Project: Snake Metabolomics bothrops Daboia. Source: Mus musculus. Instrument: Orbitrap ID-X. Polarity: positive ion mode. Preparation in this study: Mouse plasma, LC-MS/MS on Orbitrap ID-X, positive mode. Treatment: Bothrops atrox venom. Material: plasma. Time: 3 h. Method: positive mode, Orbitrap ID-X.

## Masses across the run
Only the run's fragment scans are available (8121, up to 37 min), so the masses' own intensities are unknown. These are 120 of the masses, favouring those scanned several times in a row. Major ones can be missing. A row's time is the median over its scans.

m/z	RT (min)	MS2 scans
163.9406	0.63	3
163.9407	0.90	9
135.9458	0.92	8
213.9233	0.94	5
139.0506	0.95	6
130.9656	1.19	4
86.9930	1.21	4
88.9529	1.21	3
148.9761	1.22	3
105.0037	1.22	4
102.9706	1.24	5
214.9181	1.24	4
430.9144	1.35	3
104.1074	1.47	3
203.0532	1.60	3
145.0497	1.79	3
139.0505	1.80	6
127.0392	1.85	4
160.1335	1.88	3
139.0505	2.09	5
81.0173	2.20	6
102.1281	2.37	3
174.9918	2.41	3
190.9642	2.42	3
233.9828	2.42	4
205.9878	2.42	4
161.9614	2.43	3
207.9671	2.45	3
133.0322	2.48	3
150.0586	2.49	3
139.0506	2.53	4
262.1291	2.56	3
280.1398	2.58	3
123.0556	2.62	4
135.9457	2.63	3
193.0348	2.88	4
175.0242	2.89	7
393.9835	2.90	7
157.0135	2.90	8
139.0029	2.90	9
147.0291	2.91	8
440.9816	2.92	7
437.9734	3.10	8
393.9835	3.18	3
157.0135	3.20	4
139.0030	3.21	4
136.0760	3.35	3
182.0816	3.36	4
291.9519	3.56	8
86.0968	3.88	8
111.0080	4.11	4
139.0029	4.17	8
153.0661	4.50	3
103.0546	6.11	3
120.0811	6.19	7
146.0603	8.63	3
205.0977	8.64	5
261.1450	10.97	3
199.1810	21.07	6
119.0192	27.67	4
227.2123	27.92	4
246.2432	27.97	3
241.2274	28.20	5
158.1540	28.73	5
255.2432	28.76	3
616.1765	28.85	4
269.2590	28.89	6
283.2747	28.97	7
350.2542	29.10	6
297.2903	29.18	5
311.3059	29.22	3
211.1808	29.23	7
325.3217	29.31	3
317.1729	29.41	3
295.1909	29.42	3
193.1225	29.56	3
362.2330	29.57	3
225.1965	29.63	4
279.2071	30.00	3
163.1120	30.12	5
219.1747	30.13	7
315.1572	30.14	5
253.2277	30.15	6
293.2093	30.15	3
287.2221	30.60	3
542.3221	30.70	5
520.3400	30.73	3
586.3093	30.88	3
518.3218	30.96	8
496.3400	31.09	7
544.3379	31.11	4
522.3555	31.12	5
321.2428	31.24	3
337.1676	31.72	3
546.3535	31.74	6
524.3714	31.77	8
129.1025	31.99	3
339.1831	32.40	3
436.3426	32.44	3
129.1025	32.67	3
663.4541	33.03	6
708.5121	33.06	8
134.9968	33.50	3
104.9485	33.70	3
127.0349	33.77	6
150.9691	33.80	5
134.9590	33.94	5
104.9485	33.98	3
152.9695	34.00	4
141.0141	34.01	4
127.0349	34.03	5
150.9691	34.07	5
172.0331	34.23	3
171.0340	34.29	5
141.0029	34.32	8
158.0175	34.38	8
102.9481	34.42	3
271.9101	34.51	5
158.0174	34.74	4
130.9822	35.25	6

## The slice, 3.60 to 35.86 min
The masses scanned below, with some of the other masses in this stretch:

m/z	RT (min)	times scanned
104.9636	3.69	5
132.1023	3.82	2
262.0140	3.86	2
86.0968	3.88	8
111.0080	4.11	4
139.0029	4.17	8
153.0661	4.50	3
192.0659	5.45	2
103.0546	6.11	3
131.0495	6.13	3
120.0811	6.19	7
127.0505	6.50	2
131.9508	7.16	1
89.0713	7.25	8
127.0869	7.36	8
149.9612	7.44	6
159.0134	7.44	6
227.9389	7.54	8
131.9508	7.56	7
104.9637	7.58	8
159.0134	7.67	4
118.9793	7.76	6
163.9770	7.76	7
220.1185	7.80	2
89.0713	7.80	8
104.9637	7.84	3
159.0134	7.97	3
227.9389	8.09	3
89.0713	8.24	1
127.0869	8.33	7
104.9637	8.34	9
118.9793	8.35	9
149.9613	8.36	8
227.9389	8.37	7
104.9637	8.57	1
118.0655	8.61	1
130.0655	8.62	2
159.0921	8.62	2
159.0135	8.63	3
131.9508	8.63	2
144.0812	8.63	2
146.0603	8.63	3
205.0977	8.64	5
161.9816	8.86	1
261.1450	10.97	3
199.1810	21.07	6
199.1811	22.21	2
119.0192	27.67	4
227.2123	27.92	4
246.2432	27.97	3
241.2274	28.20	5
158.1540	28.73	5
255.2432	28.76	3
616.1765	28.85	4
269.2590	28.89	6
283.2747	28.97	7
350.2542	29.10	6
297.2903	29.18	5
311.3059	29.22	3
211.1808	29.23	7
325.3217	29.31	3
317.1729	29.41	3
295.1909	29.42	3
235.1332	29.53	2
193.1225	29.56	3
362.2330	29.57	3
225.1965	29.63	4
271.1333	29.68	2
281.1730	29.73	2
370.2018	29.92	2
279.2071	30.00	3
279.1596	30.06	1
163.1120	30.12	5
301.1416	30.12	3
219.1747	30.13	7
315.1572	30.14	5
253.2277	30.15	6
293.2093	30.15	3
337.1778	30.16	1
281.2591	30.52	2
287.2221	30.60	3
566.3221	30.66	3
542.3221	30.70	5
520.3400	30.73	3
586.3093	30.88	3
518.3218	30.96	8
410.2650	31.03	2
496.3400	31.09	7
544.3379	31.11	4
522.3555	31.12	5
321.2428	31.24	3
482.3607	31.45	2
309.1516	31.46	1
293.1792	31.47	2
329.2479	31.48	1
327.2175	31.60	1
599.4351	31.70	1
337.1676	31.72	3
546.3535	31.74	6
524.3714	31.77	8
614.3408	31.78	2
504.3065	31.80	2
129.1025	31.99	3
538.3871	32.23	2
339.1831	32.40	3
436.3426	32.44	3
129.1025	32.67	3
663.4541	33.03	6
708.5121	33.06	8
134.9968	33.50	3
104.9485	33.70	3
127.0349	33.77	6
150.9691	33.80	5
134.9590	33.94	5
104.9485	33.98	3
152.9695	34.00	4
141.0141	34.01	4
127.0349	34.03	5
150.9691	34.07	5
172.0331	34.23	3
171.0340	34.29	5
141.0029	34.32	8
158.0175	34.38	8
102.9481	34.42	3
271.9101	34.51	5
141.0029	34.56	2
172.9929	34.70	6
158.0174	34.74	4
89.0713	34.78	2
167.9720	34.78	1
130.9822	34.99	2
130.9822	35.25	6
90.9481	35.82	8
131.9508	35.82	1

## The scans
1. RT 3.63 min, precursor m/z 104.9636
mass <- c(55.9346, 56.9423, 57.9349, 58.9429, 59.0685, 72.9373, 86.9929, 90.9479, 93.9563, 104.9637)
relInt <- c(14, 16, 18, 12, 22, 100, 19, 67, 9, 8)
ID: Likely inorganic or metal-containing ion. (p = 0.80)

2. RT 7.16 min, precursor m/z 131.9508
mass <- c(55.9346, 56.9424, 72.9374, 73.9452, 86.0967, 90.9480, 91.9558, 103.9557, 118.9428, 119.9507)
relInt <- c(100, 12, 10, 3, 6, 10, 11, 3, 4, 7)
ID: Likely inorganic or metal-containing ion. (p = 0.80)

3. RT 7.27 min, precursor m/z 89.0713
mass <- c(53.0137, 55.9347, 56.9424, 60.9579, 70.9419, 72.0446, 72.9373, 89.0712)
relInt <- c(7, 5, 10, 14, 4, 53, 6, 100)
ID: Ion C3H9N2O+, likely [M+H]+ of C3H8N2O; structure open. (p = 0.82).
Annotated peaks: 72.0446: C3H6NO+ (loss of NH3) | 89.0712: C3H9N2O+ precursor
Chance of each structure for C3H8N2O [M+H]+: 1,1-Dimethylurea, CN(C)C(N)=O, p=0.15 | ethylurea, CCNC(N)=O, p=0.08 | alaninamide, CC(N)C(N)=O, p=0.06 | beta-alaninamide, NCCC(N)=O, p=0.05 | other, p=0.66

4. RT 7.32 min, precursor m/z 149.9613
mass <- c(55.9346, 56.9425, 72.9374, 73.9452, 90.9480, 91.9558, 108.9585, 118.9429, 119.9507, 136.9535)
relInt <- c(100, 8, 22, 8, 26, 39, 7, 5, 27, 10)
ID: Likely inorganic or metal-containing ion. (p = 0.80)

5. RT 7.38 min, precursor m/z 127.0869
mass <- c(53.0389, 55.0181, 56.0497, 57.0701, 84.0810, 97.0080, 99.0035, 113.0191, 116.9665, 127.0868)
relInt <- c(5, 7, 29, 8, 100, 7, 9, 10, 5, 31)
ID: Ion C6H11N2O+, likely [M+H]+ of C6H10N2O; structure open. (p = 0.77).
Annotated peaks: 53.0389: C4H5+ (loss of C2H6N2O) | 55.0181: C3H3O+ (loss of C3H8N2) | 56.0497: C3H6N+ (loss of C3H5NO) | 57.0701: C4H9+ (loss of C2H2N2O) | 84.0810: C5H10N+ (loss of HNCO) | 127.0868: C6H11N2O+ precursor
Chance of each structure for C6H10N2O [M+H]+: C=CC1NC(=O)NC1C (in silico), p=0.14 | 4-ethyl-5,6-dihydro-1H-pyrimidin-2-one, CCC1=NC(=O)NCC1, p=0.11 | 5-ethyl-3,4-dihydro-1H-pyrimidin-2-one, CCC1=CNC(=O)NC1, p=0.06 | 5,6-dimethyl-3,4-dihydro-1H-pyrimidin-2-one, CC1=C(C)NC(=O)NC1, p=0.04 | 3,3a,4,5,6,6a-hexahydro-1H-cyclopenta[d]imidazol-2-one, O=C1NC2CCCC2N1, p=0.03 | other, p=0.62

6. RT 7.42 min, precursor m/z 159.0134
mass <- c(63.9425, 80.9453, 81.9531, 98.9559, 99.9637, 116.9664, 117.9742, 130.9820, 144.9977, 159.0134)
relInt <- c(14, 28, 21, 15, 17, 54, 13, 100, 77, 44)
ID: Likely inorganic or metal-containing ion. (p = 0.80)

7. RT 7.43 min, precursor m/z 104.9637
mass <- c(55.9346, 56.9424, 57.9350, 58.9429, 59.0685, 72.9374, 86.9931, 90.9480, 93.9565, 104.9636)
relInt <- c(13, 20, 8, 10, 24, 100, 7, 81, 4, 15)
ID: Likely inorganic or metal-containing ion. (p = 0.80)

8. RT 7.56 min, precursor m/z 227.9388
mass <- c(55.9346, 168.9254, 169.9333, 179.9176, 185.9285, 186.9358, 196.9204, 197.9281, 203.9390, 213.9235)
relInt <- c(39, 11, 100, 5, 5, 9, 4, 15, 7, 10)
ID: Likely inorganic or metal-containing ion. (p = 0.80)

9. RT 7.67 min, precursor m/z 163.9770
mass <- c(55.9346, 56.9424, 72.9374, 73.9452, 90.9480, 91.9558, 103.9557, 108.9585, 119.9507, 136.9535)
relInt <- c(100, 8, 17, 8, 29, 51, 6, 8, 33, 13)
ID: Likely inorganic or metal-containing ion. (p = 0.80)

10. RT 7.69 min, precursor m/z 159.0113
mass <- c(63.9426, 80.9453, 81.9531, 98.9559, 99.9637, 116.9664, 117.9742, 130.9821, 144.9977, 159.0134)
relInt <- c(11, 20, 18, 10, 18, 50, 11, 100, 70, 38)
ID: Likely inorganic or metal-containing ion. (p = 0.80)

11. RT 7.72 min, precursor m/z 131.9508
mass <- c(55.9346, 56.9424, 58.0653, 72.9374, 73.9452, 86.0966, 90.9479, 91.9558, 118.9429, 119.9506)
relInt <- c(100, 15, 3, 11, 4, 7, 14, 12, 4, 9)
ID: Likely inorganic or metal-containing ion. (p = 0.80)

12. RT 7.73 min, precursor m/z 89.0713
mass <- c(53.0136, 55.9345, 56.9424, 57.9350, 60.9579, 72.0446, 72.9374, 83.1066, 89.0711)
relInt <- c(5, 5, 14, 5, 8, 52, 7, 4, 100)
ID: Ion C3H9N2O+, likely [M+H]+ of C3H8N2O; structure open. (p = 0.82).
Annotated peaks: 72.0446: C3H6NO+ (loss of NH3) | 89.0711: C3H9N2O+ precursor
Chance of each structure for C3H8N2O [M+H]+: 1,1-Dimethylurea, CN(C)C(N)=O, p=0.15 | ethylurea, CCNC(N)=O, p=0.08 | alaninamide, CC(N)C(N)=O, p=0.06 | beta-alaninamide, NCCC(N)=O, p=0.05 | other, p=0.66

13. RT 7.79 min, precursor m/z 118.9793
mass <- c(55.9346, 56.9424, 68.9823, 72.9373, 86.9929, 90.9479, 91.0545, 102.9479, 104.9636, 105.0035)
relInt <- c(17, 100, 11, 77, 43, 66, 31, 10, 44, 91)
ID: Reads as iron adduct ion (FeC2H7O2+). (p = 0.97)

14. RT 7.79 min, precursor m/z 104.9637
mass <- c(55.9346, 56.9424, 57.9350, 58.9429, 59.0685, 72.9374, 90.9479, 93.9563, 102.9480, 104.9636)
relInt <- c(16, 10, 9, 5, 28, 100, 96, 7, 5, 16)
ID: Likely inorganic or metal-containing ion. (p = 0.80)

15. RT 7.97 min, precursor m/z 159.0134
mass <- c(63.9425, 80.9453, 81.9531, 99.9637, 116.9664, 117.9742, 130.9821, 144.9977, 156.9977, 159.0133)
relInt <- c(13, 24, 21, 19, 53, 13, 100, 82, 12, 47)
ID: Likely inorganic or metal-containing ion. (p = 0.80)

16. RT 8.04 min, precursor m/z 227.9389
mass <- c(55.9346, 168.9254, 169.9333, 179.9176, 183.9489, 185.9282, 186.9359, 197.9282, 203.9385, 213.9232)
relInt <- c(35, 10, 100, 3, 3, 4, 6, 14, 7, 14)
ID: Likely inorganic or metal-containing ion. (p = 0.80)

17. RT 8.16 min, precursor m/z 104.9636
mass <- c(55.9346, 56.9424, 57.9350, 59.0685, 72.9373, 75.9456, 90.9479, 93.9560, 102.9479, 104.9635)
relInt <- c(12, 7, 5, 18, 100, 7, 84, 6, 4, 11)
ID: Likely inorganic or metal-containing ion. (p = 0.80)

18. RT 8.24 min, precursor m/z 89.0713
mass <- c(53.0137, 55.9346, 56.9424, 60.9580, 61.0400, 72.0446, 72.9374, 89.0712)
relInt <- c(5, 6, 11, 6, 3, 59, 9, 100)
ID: Ion C3H9N2O+, likely [M+H]+ of C3H8N2O; structure open. (p = 0.82).
Annotated peaks: 72.0446: C3H6NO+ (loss of NH3) | 89.0712: C3H9N2O+ precursor
Chance of each structure for C3H8N2O [M+H]+: 1,1-Dimethylurea, CN(C)C(N)=O, p=0.15 | ethylurea, CCNC(N)=O, p=0.08 | alaninamide, CC(N)C(N)=O, p=0.06 | beta-alaninamide, NCCC(N)=O, p=0.05 | other, p=0.66

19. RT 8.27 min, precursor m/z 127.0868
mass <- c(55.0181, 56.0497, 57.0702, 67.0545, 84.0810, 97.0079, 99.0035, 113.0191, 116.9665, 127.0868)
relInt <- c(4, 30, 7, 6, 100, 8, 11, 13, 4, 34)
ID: Ion C6H11N2O+, likely [M+H]+ of C6H10N2O; structure open. (p = 0.77).
Annotated peaks: 55.0181: C3H3O+ (loss of C3H8N2) | 56.0497: C3H6N+ (loss of C3H5NO) | 57.0702: C4H9+ (loss of C2H2N2O) | 67.0545: C5H7+ (loss of CH4N2O) | 84.0810: C5H10N+ (loss of HNCO) | 127.0868: C6H11N2O+ precursor
Chance of each structure for C6H10N2O [M+H]+: C=CC1NC(=O)NC1C (in silico), p=0.14 | 4-ethyl-5,6-dihydro-1H-pyrimidin-2-one, CCC1=NC(=O)NCC1, p=0.11 | 5-ethyl-3,4-dihydro-1H-pyrimidin-2-one, CCC1=CNC(=O)NC1, p=0.06 | 5,6-dimethyl-3,4-dihydro-1H-pyrimidin-2-one, CC1=C(C)NC(=O)NC1, p=0.04 | 3,3a,4,5,6,6a-hexahydro-1H-cyclopenta[d]imidazol-2-one, O=C1NC2CCCC2N1, p=0.03 | other, p=0.62

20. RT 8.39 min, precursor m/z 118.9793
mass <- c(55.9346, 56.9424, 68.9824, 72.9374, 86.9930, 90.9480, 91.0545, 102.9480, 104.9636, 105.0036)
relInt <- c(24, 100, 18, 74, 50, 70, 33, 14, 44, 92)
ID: Reads as iron adduct ion (FeC2H7O2+). (p = 0.97)

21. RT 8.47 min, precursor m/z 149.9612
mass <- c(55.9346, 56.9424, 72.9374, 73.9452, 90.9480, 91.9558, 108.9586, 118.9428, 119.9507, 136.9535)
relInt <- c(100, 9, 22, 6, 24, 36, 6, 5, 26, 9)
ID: Likely inorganic or metal-containing ion. (p = 0.80)

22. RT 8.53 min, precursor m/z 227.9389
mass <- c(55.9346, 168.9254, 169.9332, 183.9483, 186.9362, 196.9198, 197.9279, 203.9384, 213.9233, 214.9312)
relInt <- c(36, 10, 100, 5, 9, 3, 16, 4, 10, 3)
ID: Likely inorganic or metal-containing ion. (p = 0.80)

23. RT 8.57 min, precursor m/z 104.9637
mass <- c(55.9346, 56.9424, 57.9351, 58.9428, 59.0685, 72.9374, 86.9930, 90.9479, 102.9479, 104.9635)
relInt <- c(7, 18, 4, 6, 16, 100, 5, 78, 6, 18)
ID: Likely inorganic or metal-containing ion. (p = 0.80)

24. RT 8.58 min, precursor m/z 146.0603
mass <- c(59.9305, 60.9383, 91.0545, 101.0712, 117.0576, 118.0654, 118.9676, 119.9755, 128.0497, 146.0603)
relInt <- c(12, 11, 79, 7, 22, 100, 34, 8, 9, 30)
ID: The ion is C9H8NO+. A better scan would help confirm this. (p = 0.98).
Annotated peaks: 91.0545: C7H7+ (loss of C2HNO) | 117.0576: C8H7N+• | 118.0654: C8H8N+ (loss of CO) | 128.0497: C9H6N+ (loss of H2O) | 146.0603: C9H8NO+ precursor

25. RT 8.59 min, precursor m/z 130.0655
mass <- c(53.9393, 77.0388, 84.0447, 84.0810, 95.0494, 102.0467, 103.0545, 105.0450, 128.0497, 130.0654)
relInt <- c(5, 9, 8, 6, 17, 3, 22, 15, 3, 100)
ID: The ion is C9H8N+. Possibly formed in the source.

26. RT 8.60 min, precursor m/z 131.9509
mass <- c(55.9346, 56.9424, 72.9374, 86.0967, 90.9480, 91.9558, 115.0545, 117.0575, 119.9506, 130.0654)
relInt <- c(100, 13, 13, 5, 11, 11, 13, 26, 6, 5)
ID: Likely inorganic or metal-containing ion. (p = 0.80)

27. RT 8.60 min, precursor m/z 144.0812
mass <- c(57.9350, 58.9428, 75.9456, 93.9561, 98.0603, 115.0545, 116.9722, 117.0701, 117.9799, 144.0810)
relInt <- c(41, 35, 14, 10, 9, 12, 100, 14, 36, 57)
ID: Best ion formula, uncertain: C10H10N+. Possibly formed in the source. Some main peaks are unassigned, so the spectrum may be mixed.

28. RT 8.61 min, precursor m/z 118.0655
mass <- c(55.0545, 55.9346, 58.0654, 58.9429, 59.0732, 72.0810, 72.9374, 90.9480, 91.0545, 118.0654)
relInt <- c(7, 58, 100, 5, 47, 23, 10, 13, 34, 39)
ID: The ion is C8H8N+. Possibly formed in the source.

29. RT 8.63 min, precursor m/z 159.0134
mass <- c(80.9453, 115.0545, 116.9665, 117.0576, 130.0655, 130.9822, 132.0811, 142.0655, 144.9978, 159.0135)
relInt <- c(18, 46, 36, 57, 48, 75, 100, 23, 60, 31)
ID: Likely inorganic or metal-containing ion. A better scan would help confirm this. (p = 0.78)

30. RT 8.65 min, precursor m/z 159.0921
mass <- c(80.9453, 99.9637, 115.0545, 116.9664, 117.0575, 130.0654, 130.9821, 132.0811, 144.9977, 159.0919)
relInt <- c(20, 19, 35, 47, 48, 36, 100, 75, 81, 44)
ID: Best ion formula, uncertain: C10H11N2+. Some main peaks are unassigned, so the spectrum may be mixed.

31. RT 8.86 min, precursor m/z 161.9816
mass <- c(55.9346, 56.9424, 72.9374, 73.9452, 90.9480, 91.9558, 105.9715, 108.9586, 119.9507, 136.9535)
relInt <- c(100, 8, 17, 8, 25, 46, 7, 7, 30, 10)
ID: Likely inorganic or metal-containing ion. (p = 0.80)

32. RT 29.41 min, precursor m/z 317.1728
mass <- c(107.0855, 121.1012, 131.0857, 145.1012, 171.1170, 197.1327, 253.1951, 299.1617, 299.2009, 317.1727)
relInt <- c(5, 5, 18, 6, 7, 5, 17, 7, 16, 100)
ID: The ion is C17H26NaO4+. Another ion of the same compound would help confirm this. (p = 0.97).
Annotated peaks: 107.0855: C8H11+ | 121.1012: C9H13+ | 131.0857: C10H11+ | 145.1012: C11H13+ | 171.1170: C13H15+ | 197.1327: C15H17+ | 299.1617: C17H24NaO3+ (loss of H2O) | 317.1727: C17H26NaO4+ precursor

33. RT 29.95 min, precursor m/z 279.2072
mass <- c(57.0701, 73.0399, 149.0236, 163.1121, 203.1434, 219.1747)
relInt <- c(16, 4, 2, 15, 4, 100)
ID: Ion C16H27N2O2+, likely [M+H]+ of C16H26N2O2; structure open. (p = 0.96). Class: Benzene and substituted derivatives.
Annotated peaks: 57.0701: C4H9+ | 73.0399: C2H5N2O+ | 163.1121: C11H15O+ | 219.1747: C15H23O+ (loss of CH4N2O)

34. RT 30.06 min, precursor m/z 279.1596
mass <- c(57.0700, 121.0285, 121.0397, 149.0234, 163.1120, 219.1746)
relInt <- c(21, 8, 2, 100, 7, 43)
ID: Tentative: Dibutyl phthalate (C16H22O4, [M+H]+), CCCCOC(=O)c1ccccc1C(=O)OCCCC, or a close isomer. Alternative with the same formula: O=C1CCC2(CC1)OOC1(O2)C2CC3CC(C2)CC1C3.
Annotated peaks: 57.0700: C4H9+ | 121.0285: C7H5O2+ | 149.0234: C8H5O3+

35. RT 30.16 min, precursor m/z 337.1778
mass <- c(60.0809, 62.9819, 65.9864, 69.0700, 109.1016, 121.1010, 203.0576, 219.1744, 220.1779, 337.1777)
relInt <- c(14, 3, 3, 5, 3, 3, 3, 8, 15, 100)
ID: The ion is C20H26NaO3+. Another ion of the same compound would help confirm this.

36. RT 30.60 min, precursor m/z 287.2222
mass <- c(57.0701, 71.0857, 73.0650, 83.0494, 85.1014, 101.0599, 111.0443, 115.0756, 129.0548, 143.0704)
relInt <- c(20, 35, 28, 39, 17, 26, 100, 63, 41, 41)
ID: Ion C16H31O4+, likely [M+H]+ of C16H30O4; structure open. (p = 1.00). Class: Fatty Acyls.
Annotated peaks: 57.0701: C4H9+ | 71.0857: C5H11+ | 73.0650: C4H9O+ | 83.0494: C5H7O+ | 85.1014: C6H13+ | 101.0599: C5H9O2+ | 111.0443: C6H7O2+ | 115.0756: C6H11O2+ | 129.0548: C6H9O3+ | 143.0704: C7H11O3+
Chance of each structure for C16H30O4 [M+H]+: 1-O-methyl 6-O-nonyl hexanedioate, CCCCCCCCCOC(=O)CCCCC(=O)OC, p=0.33 | 7-nonoxy-7-oxoheptanoic acid, CCCCCCCCCOC(=O)CCCCCC(=O)O, p=0.18 | other, p=0.49

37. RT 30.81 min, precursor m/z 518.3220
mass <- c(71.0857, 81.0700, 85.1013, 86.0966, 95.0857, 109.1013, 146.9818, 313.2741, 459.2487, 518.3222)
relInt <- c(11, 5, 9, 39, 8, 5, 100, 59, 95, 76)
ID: The ion is C24H50NNaO7P+. (p = 1.00). Class: Glycerophospholipids.
Annotated peaks: 71.0857: C5H11+ | 81.0700: C6H9+ | 85.1013: C6H13+ | 86.0966: C5H12N+ | 95.0857: C7H11+ | 109.1013: C8H13+ | 146.9818: C2H5NaO4P+ | 313.2741: C19H37O3+ | 459.2487: C21H41NaO7P+ (loss of C3H9N) | 518.3222: C24H50NNaO7P+ precursor

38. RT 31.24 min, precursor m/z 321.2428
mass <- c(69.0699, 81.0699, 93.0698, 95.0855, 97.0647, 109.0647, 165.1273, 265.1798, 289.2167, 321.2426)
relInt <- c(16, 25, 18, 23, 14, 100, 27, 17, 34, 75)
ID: Ion C20H33O3+, likely [M+H]+ of C20H32O3; structure open. (p = 0.84).
Annotated peaks: 69.0699: C5H9+ | 81.0699: C6H9+ | 93.0698: C7H9+ | 95.0855: C7H11+ | 97.0647: C6H9O+ | 109.0647: C7H9O+ | 165.1273: C11H17O+ | 265.1798: C16H25O3+ (loss of C4H8) | 289.2167: C19H29O2+ (loss of CH4O) | 321.2426: C20H33O3+ precursor

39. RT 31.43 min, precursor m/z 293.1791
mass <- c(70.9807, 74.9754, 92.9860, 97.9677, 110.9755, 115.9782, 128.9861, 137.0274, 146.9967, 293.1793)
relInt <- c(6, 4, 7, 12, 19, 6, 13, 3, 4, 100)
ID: No formula scored well. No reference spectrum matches.

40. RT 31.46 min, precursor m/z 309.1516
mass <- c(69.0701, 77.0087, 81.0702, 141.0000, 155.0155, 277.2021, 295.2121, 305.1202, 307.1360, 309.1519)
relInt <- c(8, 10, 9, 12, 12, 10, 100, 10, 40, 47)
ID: Reads as iron adduct ion (FeC16H29O2+). (p = 0.64)

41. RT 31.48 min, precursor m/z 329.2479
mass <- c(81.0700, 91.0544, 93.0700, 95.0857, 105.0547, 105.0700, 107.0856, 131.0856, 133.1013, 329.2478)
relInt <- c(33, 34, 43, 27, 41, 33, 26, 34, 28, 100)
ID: The ion is C22H33O2+. (p = 1.00).
Annotated peaks: 81.0700: C6H9+ | 91.0544: C7H7+ | 93.0700: C7H9+ | 95.0857: C7H11+ | 105.0700: C8H9+ | 107.0856: C8H11+ | 131.0856: C10H11+ | 133.1013: C10H13+ | 329.2478: C22H33O2+ precursor

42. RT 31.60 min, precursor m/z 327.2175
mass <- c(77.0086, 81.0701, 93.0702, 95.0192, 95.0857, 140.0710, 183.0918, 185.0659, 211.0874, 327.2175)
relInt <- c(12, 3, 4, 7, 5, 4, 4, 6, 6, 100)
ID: No formula scored well. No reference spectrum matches.

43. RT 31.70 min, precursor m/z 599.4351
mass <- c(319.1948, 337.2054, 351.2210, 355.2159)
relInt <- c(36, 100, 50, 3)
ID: Ranked ion formulas (unconfirmed): C34H63O6S+ 0.14. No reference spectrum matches.

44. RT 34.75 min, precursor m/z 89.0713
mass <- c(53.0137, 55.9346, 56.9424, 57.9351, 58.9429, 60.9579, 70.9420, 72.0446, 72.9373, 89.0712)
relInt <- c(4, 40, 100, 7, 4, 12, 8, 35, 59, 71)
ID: Likely inorganic or metal-containing ion. (p = 0.80)

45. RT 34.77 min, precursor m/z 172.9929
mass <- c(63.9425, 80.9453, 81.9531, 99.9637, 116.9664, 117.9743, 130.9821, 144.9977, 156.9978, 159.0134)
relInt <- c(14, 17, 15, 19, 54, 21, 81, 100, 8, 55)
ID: Likely inorganic or metal-containing ion. (p = 0.80)

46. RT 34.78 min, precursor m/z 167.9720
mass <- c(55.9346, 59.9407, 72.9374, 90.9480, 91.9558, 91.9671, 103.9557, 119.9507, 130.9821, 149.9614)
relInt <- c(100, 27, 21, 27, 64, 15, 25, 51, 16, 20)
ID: Likely inorganic or metal-containing ion. (p = 0.80)

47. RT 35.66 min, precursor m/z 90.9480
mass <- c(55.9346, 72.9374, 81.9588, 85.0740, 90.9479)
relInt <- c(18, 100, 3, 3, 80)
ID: Likely inorganic or metal-containing ion. (p = 0.65)

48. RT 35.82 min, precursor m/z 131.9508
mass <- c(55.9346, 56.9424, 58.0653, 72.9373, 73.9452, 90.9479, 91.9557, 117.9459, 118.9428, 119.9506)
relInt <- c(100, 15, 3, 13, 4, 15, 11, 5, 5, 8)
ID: Likely inorganic or metal-containing ion. (p = 0.80)

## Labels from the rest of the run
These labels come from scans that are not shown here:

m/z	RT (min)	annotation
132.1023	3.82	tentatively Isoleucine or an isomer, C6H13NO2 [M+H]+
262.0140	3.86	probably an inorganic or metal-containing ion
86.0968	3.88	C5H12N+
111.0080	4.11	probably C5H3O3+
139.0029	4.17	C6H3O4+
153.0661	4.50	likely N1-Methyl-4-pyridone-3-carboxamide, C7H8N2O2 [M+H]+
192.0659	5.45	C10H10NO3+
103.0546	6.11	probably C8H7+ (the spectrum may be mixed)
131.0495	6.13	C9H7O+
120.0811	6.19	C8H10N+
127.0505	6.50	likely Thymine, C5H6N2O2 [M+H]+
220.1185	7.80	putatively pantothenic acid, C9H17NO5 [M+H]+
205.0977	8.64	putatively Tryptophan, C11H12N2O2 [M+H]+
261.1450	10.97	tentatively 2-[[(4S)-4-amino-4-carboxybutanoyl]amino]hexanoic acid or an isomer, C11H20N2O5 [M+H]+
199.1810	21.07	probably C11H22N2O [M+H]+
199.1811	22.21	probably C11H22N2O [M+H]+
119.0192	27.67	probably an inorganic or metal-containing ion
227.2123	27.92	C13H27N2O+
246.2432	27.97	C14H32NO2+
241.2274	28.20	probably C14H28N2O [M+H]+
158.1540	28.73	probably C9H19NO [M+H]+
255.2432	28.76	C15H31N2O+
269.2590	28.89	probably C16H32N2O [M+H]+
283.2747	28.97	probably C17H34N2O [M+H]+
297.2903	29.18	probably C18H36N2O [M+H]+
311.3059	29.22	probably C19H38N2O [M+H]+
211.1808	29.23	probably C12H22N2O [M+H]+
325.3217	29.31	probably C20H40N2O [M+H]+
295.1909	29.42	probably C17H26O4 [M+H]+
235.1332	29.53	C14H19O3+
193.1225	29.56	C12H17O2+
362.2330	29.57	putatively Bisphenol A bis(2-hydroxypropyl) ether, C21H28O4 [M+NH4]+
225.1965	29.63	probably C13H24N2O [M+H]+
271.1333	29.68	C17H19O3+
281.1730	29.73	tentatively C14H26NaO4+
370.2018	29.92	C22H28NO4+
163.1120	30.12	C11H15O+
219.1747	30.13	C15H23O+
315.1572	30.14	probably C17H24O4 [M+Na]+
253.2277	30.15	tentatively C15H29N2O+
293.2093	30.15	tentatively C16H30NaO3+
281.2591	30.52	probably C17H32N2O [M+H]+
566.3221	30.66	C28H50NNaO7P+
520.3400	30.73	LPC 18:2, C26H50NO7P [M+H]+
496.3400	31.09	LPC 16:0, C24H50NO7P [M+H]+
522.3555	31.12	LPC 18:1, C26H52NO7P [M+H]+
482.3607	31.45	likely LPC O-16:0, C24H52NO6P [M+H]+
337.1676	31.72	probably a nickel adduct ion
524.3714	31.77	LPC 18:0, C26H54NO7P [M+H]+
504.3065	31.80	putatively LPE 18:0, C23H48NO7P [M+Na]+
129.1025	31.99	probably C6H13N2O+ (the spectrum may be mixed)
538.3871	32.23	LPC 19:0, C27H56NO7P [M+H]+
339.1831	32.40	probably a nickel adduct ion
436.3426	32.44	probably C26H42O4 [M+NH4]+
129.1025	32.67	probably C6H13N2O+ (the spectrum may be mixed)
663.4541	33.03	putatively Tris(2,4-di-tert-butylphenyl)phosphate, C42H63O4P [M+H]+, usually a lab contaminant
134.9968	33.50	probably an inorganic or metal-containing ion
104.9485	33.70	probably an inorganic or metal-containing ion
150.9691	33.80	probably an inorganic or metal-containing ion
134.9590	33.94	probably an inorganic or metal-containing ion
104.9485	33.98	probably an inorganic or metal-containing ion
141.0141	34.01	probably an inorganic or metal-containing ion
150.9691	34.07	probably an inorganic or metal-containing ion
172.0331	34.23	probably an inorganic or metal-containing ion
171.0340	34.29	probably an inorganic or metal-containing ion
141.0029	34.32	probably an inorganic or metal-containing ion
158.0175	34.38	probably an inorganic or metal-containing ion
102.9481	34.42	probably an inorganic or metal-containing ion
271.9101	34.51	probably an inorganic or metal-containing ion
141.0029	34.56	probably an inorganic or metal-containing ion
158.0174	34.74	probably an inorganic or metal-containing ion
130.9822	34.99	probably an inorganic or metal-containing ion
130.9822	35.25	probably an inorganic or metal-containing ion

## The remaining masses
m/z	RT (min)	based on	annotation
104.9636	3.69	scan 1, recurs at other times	probably an inorganic or metal-containing ion (perhaps background, or a peak's tail)
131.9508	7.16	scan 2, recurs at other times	probably an inorganic or metal-containing ion (perhaps background, or a peak's tail)
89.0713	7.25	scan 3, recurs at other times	probably C3H8N2O [M+H]+ (perhaps background, or a peak's tail)
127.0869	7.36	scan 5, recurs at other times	probably C6H10N2O [M+H]+ (perhaps background, or a peak's tail)
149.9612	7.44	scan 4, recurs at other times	probably an inorganic or metal-containing ion (perhaps background, or a peak's tail)
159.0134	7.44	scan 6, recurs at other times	probably an inorganic or metal-containing ion (perhaps background, or a peak's tail)
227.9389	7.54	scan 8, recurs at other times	probably an inorganic or metal-containing ion (perhaps background, or a peak's tail)
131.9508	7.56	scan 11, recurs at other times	probably an inorganic or metal-containing ion (perhaps background, or a peak's tail)
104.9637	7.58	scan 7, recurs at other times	probably an inorganic or metal-containing ion (perhaps background, or a peak's tail)
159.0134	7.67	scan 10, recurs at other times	probably an inorganic or metal-containing ion (perhaps background, or a peak's tail)
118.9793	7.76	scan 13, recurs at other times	probably an iron adduct ion (perhaps background, or a peak's tail)
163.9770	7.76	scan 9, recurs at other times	probably an inorganic or metal-containing ion (perhaps background, or a peak's tail)
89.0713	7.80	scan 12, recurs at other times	probably C3H8N2O [M+H]+ (perhaps background, or a peak's tail)
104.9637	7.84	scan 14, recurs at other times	probably an inorganic or metal-containing ion (perhaps background, or a peak's tail)
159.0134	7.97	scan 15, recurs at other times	probably an inorganic or metal-containing ion (perhaps background, or a peak's tail)
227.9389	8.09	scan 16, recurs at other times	probably an inorganic or metal-containing ion (perhaps background, or a peak's tail)
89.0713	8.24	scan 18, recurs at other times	probably C3H8N2O [M+H]+ (perhaps background, or a peak's tail)
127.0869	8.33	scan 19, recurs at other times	probably C6H10N2O [M+H]+ (perhaps background, or a peak's tail)
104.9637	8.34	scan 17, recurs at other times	probably an inorganic or metal-containing ion (perhaps background, or a peak's tail)
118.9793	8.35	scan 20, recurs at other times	probably an iron adduct ion (perhaps background, or a peak's tail)
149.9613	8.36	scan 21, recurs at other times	probably an inorganic or metal-containing ion (perhaps background, or a peak's tail)
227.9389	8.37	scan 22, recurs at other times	probably an inorganic or metal-containing ion (perhaps background, or a peak's tail)
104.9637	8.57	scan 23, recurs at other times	probably an inorganic or metal-containing ion (perhaps background, or a peak's tail)
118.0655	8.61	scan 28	probably C8H8N+
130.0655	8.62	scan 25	probably C9H8N+
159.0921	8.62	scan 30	tentatively C10H11N2+ (the spectrum may be mixed)
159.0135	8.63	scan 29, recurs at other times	probably an inorganic or metal-containing ion (perhaps background, or a peak's tail)
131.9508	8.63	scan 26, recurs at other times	probably an inorganic or metal-containing ion (perhaps background, or a peak's tail)
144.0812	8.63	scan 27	tentatively C10H10N+ (the spectrum may be mixed)
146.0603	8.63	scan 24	probably C9H8NO+
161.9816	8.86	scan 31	probably an inorganic or metal-containing ion
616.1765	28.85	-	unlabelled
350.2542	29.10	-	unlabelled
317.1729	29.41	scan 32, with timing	probably [M+Na]+ of the molecule that gives 295.1909 (C17H26O4)
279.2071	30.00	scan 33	probably C16H26N2O2 [M+H]+
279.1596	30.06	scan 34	tentatively Dibutyl phthalate or an isomer, C16H22O4 [M+H]+, usually a lab contaminant
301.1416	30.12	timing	probably [M+Na]+ of the molecule that gives 279.1596 (tentatively Dibutyl phthalate or an isomer), usually a lab contaminant
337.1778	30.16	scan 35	probably C20H26NaO3+
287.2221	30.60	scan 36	probably C16H30O4 [M+H]+
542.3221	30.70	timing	probably [M+Na]+ of the molecule that gives 520.3400 (LPC 18:2)
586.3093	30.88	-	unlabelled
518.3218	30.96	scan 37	C24H50NNaO7P+
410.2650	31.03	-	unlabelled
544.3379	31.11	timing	probably [M+Na]+ of the molecule that gives 522.3555 (LPC 18:1)
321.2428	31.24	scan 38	probably C20H32O3 [M+H]+
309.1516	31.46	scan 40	probably an iron adduct ion
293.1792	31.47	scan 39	unlabelled
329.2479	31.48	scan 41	C22H33O2+
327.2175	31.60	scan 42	unlabelled
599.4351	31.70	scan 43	unlabelled
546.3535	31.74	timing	probably [M+Na]+ of the molecule that gives 524.3714 (LPC 18:0)
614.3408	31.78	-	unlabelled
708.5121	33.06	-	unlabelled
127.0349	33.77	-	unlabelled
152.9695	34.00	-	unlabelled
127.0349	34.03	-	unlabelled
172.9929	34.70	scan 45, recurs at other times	probably an inorganic or metal-containing ion (perhaps background, or a peak's tail)
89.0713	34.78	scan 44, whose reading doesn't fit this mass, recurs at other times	unlabelled (perhaps background, or a peak's tail)
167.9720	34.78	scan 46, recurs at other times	probably an inorganic or metal-containing ion (perhaps background, or a peak's tail)
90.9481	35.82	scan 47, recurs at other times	probably an inorganic or metal-containing ion (perhaps background, or a peak's tail)
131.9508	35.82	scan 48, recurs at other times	probably an inorganic or metal-containing ion (perhaps background, or a peak's tail)

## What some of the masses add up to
- At 29.42 min, 2 masses probably come from one molecule, C17H26O4: 295.1909 [M+H]+ and 317.1729 [M+Na]+.
- At 30.06 min, 2 masses probably come from one molecule, tentatively Dibutyl phthalate or an isomer (C16H22O4), usually a lab contaminant: 279.1596 [M+H]+ and 301.1416 [M+Na]+.
- At 30.73 min, 2 masses probably come from one molecule, LPC 18:2 (C26H50NO7P): 520.3400 [M+H]+ and 542.3221 [M+Na]+.
- At 31.12 min, 2 masses probably come from one molecule, LPC 18:1 (C26H52NO7P): 522.3555 [M+H]+ and 544.3379 [M+Na]+.
- At 31.77 min, 2 masses probably come from one molecule, LPC 18:0 (C26H54NO7P): 524.3714 [M+H]+ and 546.3535 [M+Na]+.